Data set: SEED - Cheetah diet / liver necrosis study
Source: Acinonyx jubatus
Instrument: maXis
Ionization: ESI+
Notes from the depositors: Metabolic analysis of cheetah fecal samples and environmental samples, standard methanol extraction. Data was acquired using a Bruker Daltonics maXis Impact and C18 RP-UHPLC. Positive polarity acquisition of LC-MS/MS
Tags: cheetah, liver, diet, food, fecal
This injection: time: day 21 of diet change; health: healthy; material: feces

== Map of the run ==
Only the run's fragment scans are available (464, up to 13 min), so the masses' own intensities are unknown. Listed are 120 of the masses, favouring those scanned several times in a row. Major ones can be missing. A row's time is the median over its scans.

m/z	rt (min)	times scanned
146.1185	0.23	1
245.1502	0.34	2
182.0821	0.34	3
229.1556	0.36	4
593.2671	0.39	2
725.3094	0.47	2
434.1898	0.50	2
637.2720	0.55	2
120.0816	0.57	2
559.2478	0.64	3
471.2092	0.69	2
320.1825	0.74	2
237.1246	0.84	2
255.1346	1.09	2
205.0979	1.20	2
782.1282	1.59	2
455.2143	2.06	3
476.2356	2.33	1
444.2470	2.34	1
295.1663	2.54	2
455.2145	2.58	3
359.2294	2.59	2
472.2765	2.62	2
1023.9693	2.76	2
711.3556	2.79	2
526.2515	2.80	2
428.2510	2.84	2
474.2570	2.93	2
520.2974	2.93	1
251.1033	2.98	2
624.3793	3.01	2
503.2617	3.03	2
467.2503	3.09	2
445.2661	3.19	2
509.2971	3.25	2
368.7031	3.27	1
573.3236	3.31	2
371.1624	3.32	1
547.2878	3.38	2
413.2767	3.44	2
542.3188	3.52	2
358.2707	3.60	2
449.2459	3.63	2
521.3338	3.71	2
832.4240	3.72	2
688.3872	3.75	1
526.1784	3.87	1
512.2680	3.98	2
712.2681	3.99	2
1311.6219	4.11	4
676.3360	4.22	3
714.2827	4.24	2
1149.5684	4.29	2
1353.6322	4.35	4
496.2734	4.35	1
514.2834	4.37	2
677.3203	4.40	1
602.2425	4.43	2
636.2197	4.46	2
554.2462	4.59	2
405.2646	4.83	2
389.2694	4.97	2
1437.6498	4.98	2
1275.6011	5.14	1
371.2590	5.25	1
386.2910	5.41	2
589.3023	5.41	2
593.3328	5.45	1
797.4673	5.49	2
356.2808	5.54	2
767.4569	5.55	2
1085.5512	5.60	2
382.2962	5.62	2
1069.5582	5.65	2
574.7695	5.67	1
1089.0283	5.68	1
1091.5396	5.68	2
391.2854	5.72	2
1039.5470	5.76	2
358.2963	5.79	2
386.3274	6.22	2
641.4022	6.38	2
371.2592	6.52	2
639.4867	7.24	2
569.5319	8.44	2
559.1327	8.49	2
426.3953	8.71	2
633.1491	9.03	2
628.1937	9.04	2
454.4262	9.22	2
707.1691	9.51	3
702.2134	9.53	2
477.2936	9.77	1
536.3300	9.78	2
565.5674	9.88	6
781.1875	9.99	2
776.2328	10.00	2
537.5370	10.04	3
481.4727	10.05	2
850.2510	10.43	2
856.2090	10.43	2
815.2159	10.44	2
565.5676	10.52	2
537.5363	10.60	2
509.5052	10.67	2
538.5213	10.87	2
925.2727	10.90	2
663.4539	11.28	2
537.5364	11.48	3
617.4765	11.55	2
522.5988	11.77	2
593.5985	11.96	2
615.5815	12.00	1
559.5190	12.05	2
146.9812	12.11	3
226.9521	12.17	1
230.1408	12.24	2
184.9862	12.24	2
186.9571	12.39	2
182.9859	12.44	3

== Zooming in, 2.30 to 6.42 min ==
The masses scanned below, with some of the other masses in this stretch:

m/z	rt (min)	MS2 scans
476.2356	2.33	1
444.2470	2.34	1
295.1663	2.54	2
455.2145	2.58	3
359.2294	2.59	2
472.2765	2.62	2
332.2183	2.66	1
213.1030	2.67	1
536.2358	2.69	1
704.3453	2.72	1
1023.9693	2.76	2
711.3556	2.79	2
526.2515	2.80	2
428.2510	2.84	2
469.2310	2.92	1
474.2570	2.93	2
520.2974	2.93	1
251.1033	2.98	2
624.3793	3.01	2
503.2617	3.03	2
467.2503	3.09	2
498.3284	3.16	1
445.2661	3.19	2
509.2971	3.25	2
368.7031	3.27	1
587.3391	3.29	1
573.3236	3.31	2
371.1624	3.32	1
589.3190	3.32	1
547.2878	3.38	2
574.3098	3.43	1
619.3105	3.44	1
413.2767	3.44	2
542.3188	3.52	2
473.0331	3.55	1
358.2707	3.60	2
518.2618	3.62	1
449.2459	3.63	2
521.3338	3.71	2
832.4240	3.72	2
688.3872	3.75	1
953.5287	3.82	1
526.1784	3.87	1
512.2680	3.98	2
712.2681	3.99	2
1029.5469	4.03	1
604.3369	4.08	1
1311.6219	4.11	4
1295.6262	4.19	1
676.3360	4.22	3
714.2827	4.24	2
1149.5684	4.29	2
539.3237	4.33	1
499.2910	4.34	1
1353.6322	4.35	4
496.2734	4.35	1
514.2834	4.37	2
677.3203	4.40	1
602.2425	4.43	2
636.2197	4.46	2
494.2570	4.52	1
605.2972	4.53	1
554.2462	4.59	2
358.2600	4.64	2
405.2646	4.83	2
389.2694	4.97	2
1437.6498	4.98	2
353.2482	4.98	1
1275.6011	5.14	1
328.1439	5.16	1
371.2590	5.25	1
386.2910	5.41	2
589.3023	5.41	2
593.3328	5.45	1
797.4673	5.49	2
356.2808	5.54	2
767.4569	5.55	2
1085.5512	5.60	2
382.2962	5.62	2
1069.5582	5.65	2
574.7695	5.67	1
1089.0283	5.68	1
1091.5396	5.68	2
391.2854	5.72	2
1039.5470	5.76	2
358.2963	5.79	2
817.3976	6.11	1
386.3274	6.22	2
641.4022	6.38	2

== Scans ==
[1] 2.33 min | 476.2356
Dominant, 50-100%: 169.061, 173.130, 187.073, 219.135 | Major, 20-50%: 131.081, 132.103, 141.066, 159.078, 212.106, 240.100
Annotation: C19H34N5O9+; most likely C19H33N5O9 as [M+H]+. No structure assigned. Likely class: Carboxylic acids and derivatives.
Annotated peaks:
132.103 C6H14NO2+
159.078 C6H11N2O3+
169.061 C7H9N2O3+
173.130 C8H17N2O2+
187.073 C7H11N2O4+
219.135 C9H19N2O4+
240.100 C10H14N3O4+

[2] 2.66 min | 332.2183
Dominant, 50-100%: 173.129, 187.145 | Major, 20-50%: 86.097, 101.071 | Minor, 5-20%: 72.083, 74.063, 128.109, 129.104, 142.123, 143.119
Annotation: C15H30N3O5+; most likely C15H29N3O5 as [M+H]+. No structure assigned.
Annotated peaks:
86.097 C5H12N+
101.071 C4H9N2O+
128.109 C7H14NO+
142.123 C8H16NO+
143.119 C7H15N2O+
173.129 C8H17N2O2+
187.145 C9H19N2O2+
Possible structures for C15H29N3O5 [M+H]+ (probability):
Thr-Val-Ile, CCC(C)C(NC(=O)C(NC(=O)C(N)C(C)O)C(C)C)C(=O)O (0.13)
Thr-Val-Leu, CC(C)CC(NC(=O)C(NC(=O)C(N)C(C)O)C(C)C)C(=O)O (0.11)
none of these (0.76)

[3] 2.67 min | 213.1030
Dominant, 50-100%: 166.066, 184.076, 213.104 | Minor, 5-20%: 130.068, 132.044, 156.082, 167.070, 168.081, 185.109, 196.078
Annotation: Formula C13H12N2O ([M+H]+), rings plus double bonds: 9. No structure assigned.
Annotated peaks:
156.082 C11H10N+
166.066 C12H8N+
168.081 C12H10N+
184.076 C12H10NO+
185.109 C12H13N2+
196.078 C13H10NO+
213.104 C13H13N2O+ (precursor)

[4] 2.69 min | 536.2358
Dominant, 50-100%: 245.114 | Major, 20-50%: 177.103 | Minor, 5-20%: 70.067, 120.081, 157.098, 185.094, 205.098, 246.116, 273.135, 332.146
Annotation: C24H34N5O9+; most likely C24H33N5O9 as [M+H]+. No structure assigned.
Annotated peaks:
120.081 C8H10N+
157.098 C7H13N2O2+
177.103 C10H13N2O+
185.094 C8H13N2O3+
205.098 C11H13N2O2+
245.114 C10H17N2O5+
332.146 C13H22N3O7+
Possible structures for C24H33N5O9 [M+H]+ (probability):
NCC(=O)NC(Cc1ccccc1)C(=O)NC(CO)C(=O)N1CCCC1C(=O)NC(CCC(=O)O)C(=O)O (in silico) (0.22)
none of these (0.78)

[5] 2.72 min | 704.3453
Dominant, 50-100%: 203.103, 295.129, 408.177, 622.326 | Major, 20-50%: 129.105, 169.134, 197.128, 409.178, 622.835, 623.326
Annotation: Not annotated.

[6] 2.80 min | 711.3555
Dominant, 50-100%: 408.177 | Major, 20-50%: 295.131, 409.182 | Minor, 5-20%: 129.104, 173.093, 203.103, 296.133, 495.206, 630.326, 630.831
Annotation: Low-mass fragments fit 173.093 C7H13N2O3+.

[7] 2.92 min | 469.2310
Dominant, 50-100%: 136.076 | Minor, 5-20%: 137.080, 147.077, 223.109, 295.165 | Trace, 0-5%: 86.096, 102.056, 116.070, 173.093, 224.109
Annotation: C21H33N4O8+; most likely C21H32N4O8 as [M+H]+. No structure assigned. Likely class: Polypeptides.
Annotated peaks:
86.096 C5H12N+
136.076 C8H10NO+
147.077 C5H11N2O3+
223.109 C11H15N2O3+

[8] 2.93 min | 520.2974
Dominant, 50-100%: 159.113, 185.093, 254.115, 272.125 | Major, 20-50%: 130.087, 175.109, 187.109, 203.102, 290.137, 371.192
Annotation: C22H42N5O9+; most likely C22H41N5O9 as [M+H]+. No structure assigned. Likely class: Carboxylic acids and derivatives.
Annotated peaks:
130.087 C6H12NO2+
159.113 C7H15N2O2+
175.109 C7H15N2O3+
185.093 C8H13N2O3+
187.109 C8H15N2O3+
254.115 C11H16N3O4+
272.125 C11H18N3O5+
290.137 C11H20N3O6+

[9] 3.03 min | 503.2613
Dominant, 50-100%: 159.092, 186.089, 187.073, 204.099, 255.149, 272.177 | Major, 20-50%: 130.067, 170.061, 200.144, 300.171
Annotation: C24H35N6O6+; most likely C24H34N6O6 as [M+H]+. No structure assigned. Likely class: Polypeptides.
Annotated peaks:
130.067 C9H8N+
159.092 C10H11N2+
170.061 C11H8NO+
186.089 C7H12N3O3+
200.144 C14H18N+
204.099 C7H14N3O4+
272.177 C16H22N3O+
Possible structures for C24H34N6O6 [M+H]+ (probability):
CC(C)CC(NC(=O)C(N)Cc1c[nH]c2ccccc12)C(=O)NC(CCC(N)=O)C(=O)NCC(=O)O (in silico) (0.14)
CCC(C)C(NC(=O)C(N)Cc1c[nH]c2ccccc12)C(=O)NC(CCC(N)=O)C(=O)NCC(=O)O (in silico) (0.05)
none of these (0.81)

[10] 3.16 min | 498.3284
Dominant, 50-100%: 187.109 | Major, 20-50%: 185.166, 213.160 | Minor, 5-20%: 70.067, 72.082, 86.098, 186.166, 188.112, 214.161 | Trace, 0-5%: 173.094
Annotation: C24H44N5O6+; most likely C24H43N5O6 as [M+H]+. No structure assigned. Likely class: Polypeptides.
Annotated peaks:
70.067 C4H8N+
72.082 C4H10N+
86.098 C5H12N+
173.094 C7H13N2O3+
185.166 C10H21N2O+
187.109 C8H15N2O3+

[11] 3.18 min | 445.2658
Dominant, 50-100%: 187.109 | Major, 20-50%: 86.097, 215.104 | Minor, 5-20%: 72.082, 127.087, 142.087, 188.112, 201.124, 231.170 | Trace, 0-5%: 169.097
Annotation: C20H37N4O7+; most likely C20H36N4O7 as [M+H]+. No structure assigned. Likely class: Polypeptides.
Annotated peaks:
86.097 C5H12N+
127.087 C6H11N2O+
142.087 C7H12NO2+
187.109 C8H15N2O3+
201.124 C9H17N2O3+
215.104 C9H15N2O4+
231.170 C11H23N2O3+
Possible structures for C20H36N4O7 [M+H]+ (probability):
CC(C)CC(NC(=O)C(NC(=O)C(N)CC(=O)O)C(C)C)C(=O)NC(C(=O)O)C(C)C (in silico) (0.16)
CCC(C)C(NC(=O)C(NC(=O)C(N)CC(=O)O)C(C)C)C(=O)NC(C(=O)O)C(C)C (in silico) (0.05)
none of these (0.79)

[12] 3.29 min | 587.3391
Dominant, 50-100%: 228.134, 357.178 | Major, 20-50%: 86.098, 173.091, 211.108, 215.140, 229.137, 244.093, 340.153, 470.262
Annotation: C26H47N6O9+; most likely C26H46N6O9 as [M+H]+. No structure assigned.
Annotated peaks:
211.108 C10H15N2O3+
215.140 C10H19N2O3+
228.134 C8H16N6O2+•
340.153 C15H22N3O6+
357.178 C15H25N4O6+
470.262 C21H36N5O7+

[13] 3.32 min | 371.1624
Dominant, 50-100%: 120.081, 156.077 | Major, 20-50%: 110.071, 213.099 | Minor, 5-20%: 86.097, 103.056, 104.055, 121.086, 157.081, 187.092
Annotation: Low-mass fragments fit 156.077 C6H10N3O2+, 120.081 C8H10N+, 110.071 C5H8N3+, 103.056 C8H7+, 86.097 C5H12N+. Often a marker: 120.081 (phenylalanine immonium), 110.071 (histidine immonium); isomers are possible.

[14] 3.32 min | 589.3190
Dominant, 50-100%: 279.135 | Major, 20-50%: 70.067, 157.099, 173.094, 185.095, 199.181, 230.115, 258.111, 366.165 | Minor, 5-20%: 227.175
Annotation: No annotation.

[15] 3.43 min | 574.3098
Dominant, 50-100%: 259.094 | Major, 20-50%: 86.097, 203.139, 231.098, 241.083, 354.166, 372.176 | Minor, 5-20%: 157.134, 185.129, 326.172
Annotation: C25H44N5O10+; most likely C25H43N5O10 as [M+H]+. No structure assigned.
Annotated peaks:
86.097 C5H12N+
157.134 C8H17N2O+
185.129 C9H17N2O2+
231.098 C9H15N2O5+
241.083 C10H13N2O5+
259.094 C10H15N2O6+
326.172 C15H24N3O5+
372.176 C11H26N5O9+

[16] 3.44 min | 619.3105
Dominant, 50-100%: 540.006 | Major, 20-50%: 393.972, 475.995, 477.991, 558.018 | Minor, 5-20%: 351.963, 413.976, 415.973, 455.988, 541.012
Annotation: Composition C29H43N6O9+; not identified further. Another ion of the same compound would help confirm this. Some main peaks are unassigned, so the spectrum may be mixed.

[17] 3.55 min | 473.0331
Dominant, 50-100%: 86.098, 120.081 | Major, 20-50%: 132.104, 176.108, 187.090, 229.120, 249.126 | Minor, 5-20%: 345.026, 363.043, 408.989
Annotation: Low-mass fragments fit 132.104 C6H14NO2+, 86.098 C5H12N+. Often a marker: 86.098 (leucine or isoleucine immonium); isomers are possible.

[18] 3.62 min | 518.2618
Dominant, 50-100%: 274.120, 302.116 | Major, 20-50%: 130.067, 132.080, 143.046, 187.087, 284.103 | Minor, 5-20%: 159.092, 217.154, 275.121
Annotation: C25H36N5O7+; most likely C25H35N5O7 as [M+H]+. No structure assigned. Likely class: Polypeptides.
Annotated peaks:
130.067 C9H8N+
143.046 C5H7N2O3+
159.092 C10H11N2+
187.087 C11H11N2O+
274.120 C14H16N3O3+
284.103 C15H14N3O3+
302.116 C15H16N3O4+
Possible structures for C25H35N5O7 [M+H]+ (probability):
CC(C)C(NC(=O)C(NC(=O)C(Cc1c[nH]c2ccccc12)NC(=O)C(N)CC(=O)O)C(C)C)C(=O)O (in silico) (0.16)
none of these (0.84)

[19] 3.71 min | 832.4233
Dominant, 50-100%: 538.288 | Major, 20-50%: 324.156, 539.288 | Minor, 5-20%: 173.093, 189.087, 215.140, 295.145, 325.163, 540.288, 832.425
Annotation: C43H58N7O10+; most likely C43H57N7O10 as [M+H]+. No structure assigned.
Annotated peaks:
173.093 C7H13N2O3+
215.140 C10H19N2O3+
832.425 C43H58N7O10+ (precursor)
Possible structures for C43H57N7O10 [M+H]+ (probability):
CC(C)C(NC(=O)C1CCCN1C(=O)C(CCC(=O)O)NC(=O)C1CCCN1C(=O)C1CCCN1C(=O)C(Cc1ccccc1)NC(=O)C(N)Cc1ccccc1)C(=O)O (in silico) (0.18)
none of these (0.82)

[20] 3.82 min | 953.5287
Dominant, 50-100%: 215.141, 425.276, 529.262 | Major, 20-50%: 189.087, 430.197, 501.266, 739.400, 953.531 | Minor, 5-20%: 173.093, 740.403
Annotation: Tentatively CC(C)CC(NC(=O)C(N)CC(N)=O)C(=O)NC(CCC(=O)O)C(=O)NC(C(=O)NC(CO)C(=O)N1CCCC1C(=O)N1CCCC1C(=O)NC(C(=O)NC(C(=O)O)C(C)C)C(C)C)C(C)C or a related isomer (C43H72N10O14, [M+H]+).
Annotated peaks:
173.093 C7H13N2O3+
215.141 C10H19N2O3+
953.531 C43H73N10O14+ (precursor)

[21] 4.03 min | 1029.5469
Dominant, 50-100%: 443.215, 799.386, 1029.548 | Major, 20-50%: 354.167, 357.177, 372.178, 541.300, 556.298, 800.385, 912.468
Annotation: Best ion formula, uncertain: C45H77N10O17+.
Annotated peaks:
912.468 C40H66N9O15+
1029.548 C45H77N10O17+ (precursor)

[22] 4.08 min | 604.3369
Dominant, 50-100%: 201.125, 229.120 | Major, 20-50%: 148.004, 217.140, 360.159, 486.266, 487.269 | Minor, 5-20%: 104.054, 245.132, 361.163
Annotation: C27H50N5O8S+; most likely C27H49N5O8S as [M+H]+. No structure assigned. Likely class: Carboxylic acids and derivatives.
Annotated peaks:
104.054 C4H10NS+
201.125 C9H17N2O3+
229.120 C10H17N2O4+
486.266 C23H40N3O6S+

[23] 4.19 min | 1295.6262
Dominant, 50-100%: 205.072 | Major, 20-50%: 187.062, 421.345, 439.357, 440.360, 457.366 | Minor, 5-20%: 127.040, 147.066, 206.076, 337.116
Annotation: Composition C61H99O29+; not identified further. Likely class: Organooxygen compounds.
Annotated peaks:
127.040 C6H7O3+
147.066 C6H11O4+
187.062 C8H11O5+
205.072 C8H13O6+
337.116 C13H21O10+
439.357 C30H47O2+

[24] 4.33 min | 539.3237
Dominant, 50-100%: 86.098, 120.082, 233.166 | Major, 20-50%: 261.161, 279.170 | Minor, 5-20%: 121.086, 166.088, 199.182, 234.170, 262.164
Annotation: C30H43N4O5+; most likely C30H42N4O5 as [M+H]+. No structure assigned. Likely class: Polypeptides.
Annotated peaks:
86.098 C5H12N+
120.082 C8H10N+
166.088 C9H12NO2+
199.182 C11H23N2O+
233.166 C14H21N2O+
261.161 C15H21N2O2+
279.170 C15H23N2O3+

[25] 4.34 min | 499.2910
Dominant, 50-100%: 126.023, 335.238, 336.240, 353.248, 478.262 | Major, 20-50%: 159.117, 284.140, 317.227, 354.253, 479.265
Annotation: Not annotated.

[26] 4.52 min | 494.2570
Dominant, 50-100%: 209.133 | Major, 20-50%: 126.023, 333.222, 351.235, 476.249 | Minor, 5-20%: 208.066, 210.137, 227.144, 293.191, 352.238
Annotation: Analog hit: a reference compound | CC(CCC(=O)NCCS(=O)(=O)O)C1CCC2C3C=CC4CC(=O)CCC4(C)C3CC(O)C12C | [M+H]+ | delta -2.0157 | -H2. So [M+H]+ of C26H39NO6S. The scaffold is a hypothesis.
Annotated peaks:
126.023 C2H8NO3S+
208.066 C7H14NO4S+
209.133 C16H17+
227.144 C16H19O+
333.222 C24H29O+
351.235 C24H31O2+
476.249 C26H38NO5S+

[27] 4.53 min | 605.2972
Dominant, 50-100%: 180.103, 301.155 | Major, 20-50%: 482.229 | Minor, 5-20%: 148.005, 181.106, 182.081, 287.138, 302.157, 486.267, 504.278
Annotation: C33H41N4O7+; most likely C33H40N4O7 as [M+H]+. No structure assigned. Likely class: Tetrapyrroles and derivatives.
Annotated peaks:
180.103 C10H14NO2+
301.155 C17H21N2O3+
482.229 C26H32N3O6+
486.267 C31H36NO4+
504.278 C31H38NO5+

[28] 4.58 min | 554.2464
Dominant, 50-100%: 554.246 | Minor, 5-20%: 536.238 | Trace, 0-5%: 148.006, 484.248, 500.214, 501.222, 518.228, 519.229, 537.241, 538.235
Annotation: Ion C27H34FN7O3P+; neutral C27H33FN7O3P, RDBE 15; structure open.

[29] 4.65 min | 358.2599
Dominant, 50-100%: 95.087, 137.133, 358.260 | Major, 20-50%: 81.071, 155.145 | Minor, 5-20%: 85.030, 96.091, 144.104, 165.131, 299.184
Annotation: Composition C19H36NO5+; not identified further.
Annotated peaks:
81.071 C6H9+
95.087 C7H11+
137.133 C10H17+
155.145 C10H19O+
358.260 C19H36NO5+ (precursor)

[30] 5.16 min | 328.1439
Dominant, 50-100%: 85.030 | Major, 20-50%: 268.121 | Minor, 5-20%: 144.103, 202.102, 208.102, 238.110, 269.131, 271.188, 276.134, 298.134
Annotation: Precursor loses CH2O to 298.134. Low-mass fragments fit 144.103 C7H14NO2+, 85.030 C4H5O2+.

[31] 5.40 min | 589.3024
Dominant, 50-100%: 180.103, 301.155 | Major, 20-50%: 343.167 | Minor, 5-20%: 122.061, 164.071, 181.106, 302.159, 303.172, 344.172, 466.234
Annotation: C33H41N4O6+; most likely C33H40N4O6 as [M+H]+. No structure assigned. Likely class: Tetrapyrroles and derivatives.
Annotated peaks:
122.061 C7H8NO+
164.071 C9H10NO2+
180.103 C10H14NO2+
301.155 C17H21N2O3+
303.172 C17H23N2O3+
343.167 C19H23N2O4+
344.172 C14H24N4O6+•
466.234 C26H32N3O5+
Possible structures for C33H40N4O6 [M+H]+ (probability):
C=CC1=C(C)C(Cc2[nH]c(Cc3[nH]c(CC4NC(=O)C(C)=C4C=C)c(C)c3CCC(=O)O)c(CCC(=O)O)c2C)NC1=O (0.40)
C=CC1=C(C)C(Cc2[nH]c(Cc3[nH]c(CC4NC(=O)C(C=C)=C4C)c(C)c3CCC(=O)O)c(CCC(=O)O)c2C)NC1=O (in silico) (0.03)
none of these (0.57)

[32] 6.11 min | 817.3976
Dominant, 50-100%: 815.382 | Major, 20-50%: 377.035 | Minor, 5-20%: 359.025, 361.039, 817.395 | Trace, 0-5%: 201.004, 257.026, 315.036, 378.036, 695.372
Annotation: Composition C41H62NaO15+; not identified further.

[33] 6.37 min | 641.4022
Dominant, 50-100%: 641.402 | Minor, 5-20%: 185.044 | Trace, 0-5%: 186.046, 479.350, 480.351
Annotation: C36H58NaO8+; most likely C36H58O8 as [M+Na]+. No structure assigned. Likely class: Prenol lipids.
Annotated peaks:
185.044 C6H10NaO5+
479.350 C30H48NaO3+
641.402 C36H58NaO8+ (precursor)
Possible structures for C36H58O8 [M+Na]+ (probability):
CC1(C)CCC2(C(=O)OC3OC(CO)C(O)C(O)C3O)CCC3(C)C(=CCC4C5(C)CCC(O)C(C)(C)C5CCC43C)C2C1 (0.19)
CC1CCC2(C(=O)OC3OC(CO)C(O)C(O)C3O)CCC3(C)C(=CCC4C5(C)CCC(O)C(C)(C)C5CCC43C)C2C1C (0.12)
CC1CCC2(C(=O)OC3OC(CO)C(O)C(O)C3O)CCC3(C)C(=CCC4C5(C)CCCC(C)(C)C5CCC43C)C2C1(C)O (0.04)
Clavaric acid, CC(CCC(O)C(C)(C)O)C1CCC2(C)C3=C(CCC12C)C1(C)CC(OC(=O)CC(C)(O)CC(=O)O)C(=O)C(C)(C)C1CC3 (0.04)
none of these (0.61)

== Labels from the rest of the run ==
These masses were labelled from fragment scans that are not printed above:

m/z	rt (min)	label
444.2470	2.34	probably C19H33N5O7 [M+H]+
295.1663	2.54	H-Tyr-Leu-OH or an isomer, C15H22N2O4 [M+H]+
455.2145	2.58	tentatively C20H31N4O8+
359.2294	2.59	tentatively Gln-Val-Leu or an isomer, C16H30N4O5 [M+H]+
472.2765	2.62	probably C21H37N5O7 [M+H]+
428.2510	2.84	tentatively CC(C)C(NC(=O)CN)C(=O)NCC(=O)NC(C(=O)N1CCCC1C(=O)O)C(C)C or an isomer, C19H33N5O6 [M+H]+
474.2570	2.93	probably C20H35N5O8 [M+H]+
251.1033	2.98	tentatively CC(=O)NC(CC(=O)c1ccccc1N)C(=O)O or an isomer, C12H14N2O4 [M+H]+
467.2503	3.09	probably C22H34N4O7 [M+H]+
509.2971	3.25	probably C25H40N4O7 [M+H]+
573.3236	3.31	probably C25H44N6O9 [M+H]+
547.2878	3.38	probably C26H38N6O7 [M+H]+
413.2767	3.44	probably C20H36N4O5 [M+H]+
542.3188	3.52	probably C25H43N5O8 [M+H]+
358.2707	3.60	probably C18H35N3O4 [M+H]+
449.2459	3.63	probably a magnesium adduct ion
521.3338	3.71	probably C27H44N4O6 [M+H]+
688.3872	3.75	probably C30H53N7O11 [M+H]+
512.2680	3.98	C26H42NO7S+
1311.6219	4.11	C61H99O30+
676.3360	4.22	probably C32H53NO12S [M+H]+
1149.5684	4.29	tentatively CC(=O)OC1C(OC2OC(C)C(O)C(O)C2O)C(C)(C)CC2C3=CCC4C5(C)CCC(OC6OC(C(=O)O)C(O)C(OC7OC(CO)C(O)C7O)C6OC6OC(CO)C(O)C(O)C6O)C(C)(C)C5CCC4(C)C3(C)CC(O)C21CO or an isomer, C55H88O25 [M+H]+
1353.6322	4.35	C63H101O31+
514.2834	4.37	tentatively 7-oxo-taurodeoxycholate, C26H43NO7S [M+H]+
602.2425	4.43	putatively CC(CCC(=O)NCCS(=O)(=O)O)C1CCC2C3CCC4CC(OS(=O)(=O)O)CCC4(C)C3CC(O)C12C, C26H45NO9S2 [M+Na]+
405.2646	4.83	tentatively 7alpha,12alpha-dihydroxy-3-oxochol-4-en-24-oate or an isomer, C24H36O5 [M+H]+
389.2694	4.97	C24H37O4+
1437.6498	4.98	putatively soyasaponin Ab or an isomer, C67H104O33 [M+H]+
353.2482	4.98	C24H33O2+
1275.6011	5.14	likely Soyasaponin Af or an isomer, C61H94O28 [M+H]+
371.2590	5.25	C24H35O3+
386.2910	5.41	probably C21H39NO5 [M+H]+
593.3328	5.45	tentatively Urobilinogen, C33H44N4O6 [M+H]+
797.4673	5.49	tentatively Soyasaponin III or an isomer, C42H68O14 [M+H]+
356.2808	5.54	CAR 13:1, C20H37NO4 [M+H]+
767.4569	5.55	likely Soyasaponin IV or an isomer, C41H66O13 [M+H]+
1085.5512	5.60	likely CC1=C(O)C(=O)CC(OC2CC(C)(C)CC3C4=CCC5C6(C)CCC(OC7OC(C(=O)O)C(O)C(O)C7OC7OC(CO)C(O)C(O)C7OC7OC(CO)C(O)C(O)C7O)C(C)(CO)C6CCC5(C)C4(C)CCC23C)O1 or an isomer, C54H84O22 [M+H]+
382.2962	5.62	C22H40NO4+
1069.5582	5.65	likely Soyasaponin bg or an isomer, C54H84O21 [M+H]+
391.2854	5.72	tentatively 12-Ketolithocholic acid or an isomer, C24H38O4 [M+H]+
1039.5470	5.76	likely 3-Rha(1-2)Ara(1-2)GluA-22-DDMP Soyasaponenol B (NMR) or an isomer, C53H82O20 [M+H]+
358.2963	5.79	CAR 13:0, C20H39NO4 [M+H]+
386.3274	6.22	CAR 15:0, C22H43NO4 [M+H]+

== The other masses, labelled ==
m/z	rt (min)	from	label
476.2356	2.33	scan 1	probably C19H33N5O9 [M+H]+
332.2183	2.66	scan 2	probably C15H29N3O5 [M+H]+
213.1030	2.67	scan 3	probably C13H12N2O [M+H]+
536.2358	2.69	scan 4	probably C24H33N5O9 [M+H]+
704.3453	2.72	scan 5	no label
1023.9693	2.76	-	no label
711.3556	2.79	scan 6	no label
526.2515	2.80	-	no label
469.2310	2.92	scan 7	probably C21H32N4O8 [M+H]+
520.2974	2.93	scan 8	probably C22H41N5O9 [M+H]+
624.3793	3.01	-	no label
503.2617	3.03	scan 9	probably C24H34N6O6 [M+H]+
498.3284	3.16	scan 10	probably C24H43N5O6 [M+H]+
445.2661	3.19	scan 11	probably C20H36N4O7 [M+H]+
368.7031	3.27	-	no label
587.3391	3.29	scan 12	probably C26H46N6O9 [M+H]+
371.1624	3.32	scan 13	no label
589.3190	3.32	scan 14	no label
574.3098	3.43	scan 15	probably C25H43N5O10 [M+H]+
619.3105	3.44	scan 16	probably C29H43N6O9+ (the spectrum may be mixed)
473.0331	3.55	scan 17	no label
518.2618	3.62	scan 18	probably C25H35N5O7 [M+H]+
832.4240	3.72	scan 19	probably C43H57N7O10 [M+H]+
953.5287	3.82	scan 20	tentatively CC(C)CC(NC(=O)C(N)CC(N)=O)C(=O)NC(CCC(=O)O)C(=O)NC(C(=O)NC(CO)C(=O)N1CCCC1C(=O)N1CCCC1C(=O)NC(C(=O)NC(C(=O)O)C(C)C)C(C)C)C(C)C or an isomer, C43H72N10O14 [M+H]+
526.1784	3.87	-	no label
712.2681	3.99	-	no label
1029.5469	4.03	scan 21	tentatively C45H77N10O17+
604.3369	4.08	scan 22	probably C27H49N5O8S [M+H]+
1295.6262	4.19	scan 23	C61H99O29+
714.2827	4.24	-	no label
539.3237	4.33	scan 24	probably C30H42N4O5 [M+H]+
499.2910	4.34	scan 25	no label
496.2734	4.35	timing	probably [M+H-H2O]+ of the molecule that gives 514.2834 (tentatively 7-oxo-taurodeoxycholate)
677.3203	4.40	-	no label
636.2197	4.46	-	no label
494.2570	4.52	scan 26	probably C26H39NO6S [M+H]+
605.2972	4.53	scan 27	probably C33H40N4O7 [M+H]+
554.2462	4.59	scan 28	C27H34FN7O3P+
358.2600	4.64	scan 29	C19H36NO5+
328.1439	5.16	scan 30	no label
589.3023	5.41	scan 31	probably C33H40N4O6 [M+H]+
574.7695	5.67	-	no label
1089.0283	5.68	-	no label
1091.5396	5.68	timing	probably [M+Na]+ of the molecule that gives 1069.5582 (likely Soyasaponin bg or an isomer)
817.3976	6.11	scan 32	probably C41H62NaO15+
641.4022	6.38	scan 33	probably C36H58O8 [M+Na]+

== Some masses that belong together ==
- At 4.37 min, 2 masses probably come from one molecule, tentatively 7-oxo-taurodeoxycholate (C26H43NO7S): 514.2834 [M+H]+ and 496.2734 [M+H-H2O]+.
- At 5.65 min, 2 masses probably come from one molecule, likely Soyasaponin bg or an isomer (C54H84O21): 1069.5582 [M+H]+ and 1091.5396 [M+Na]+.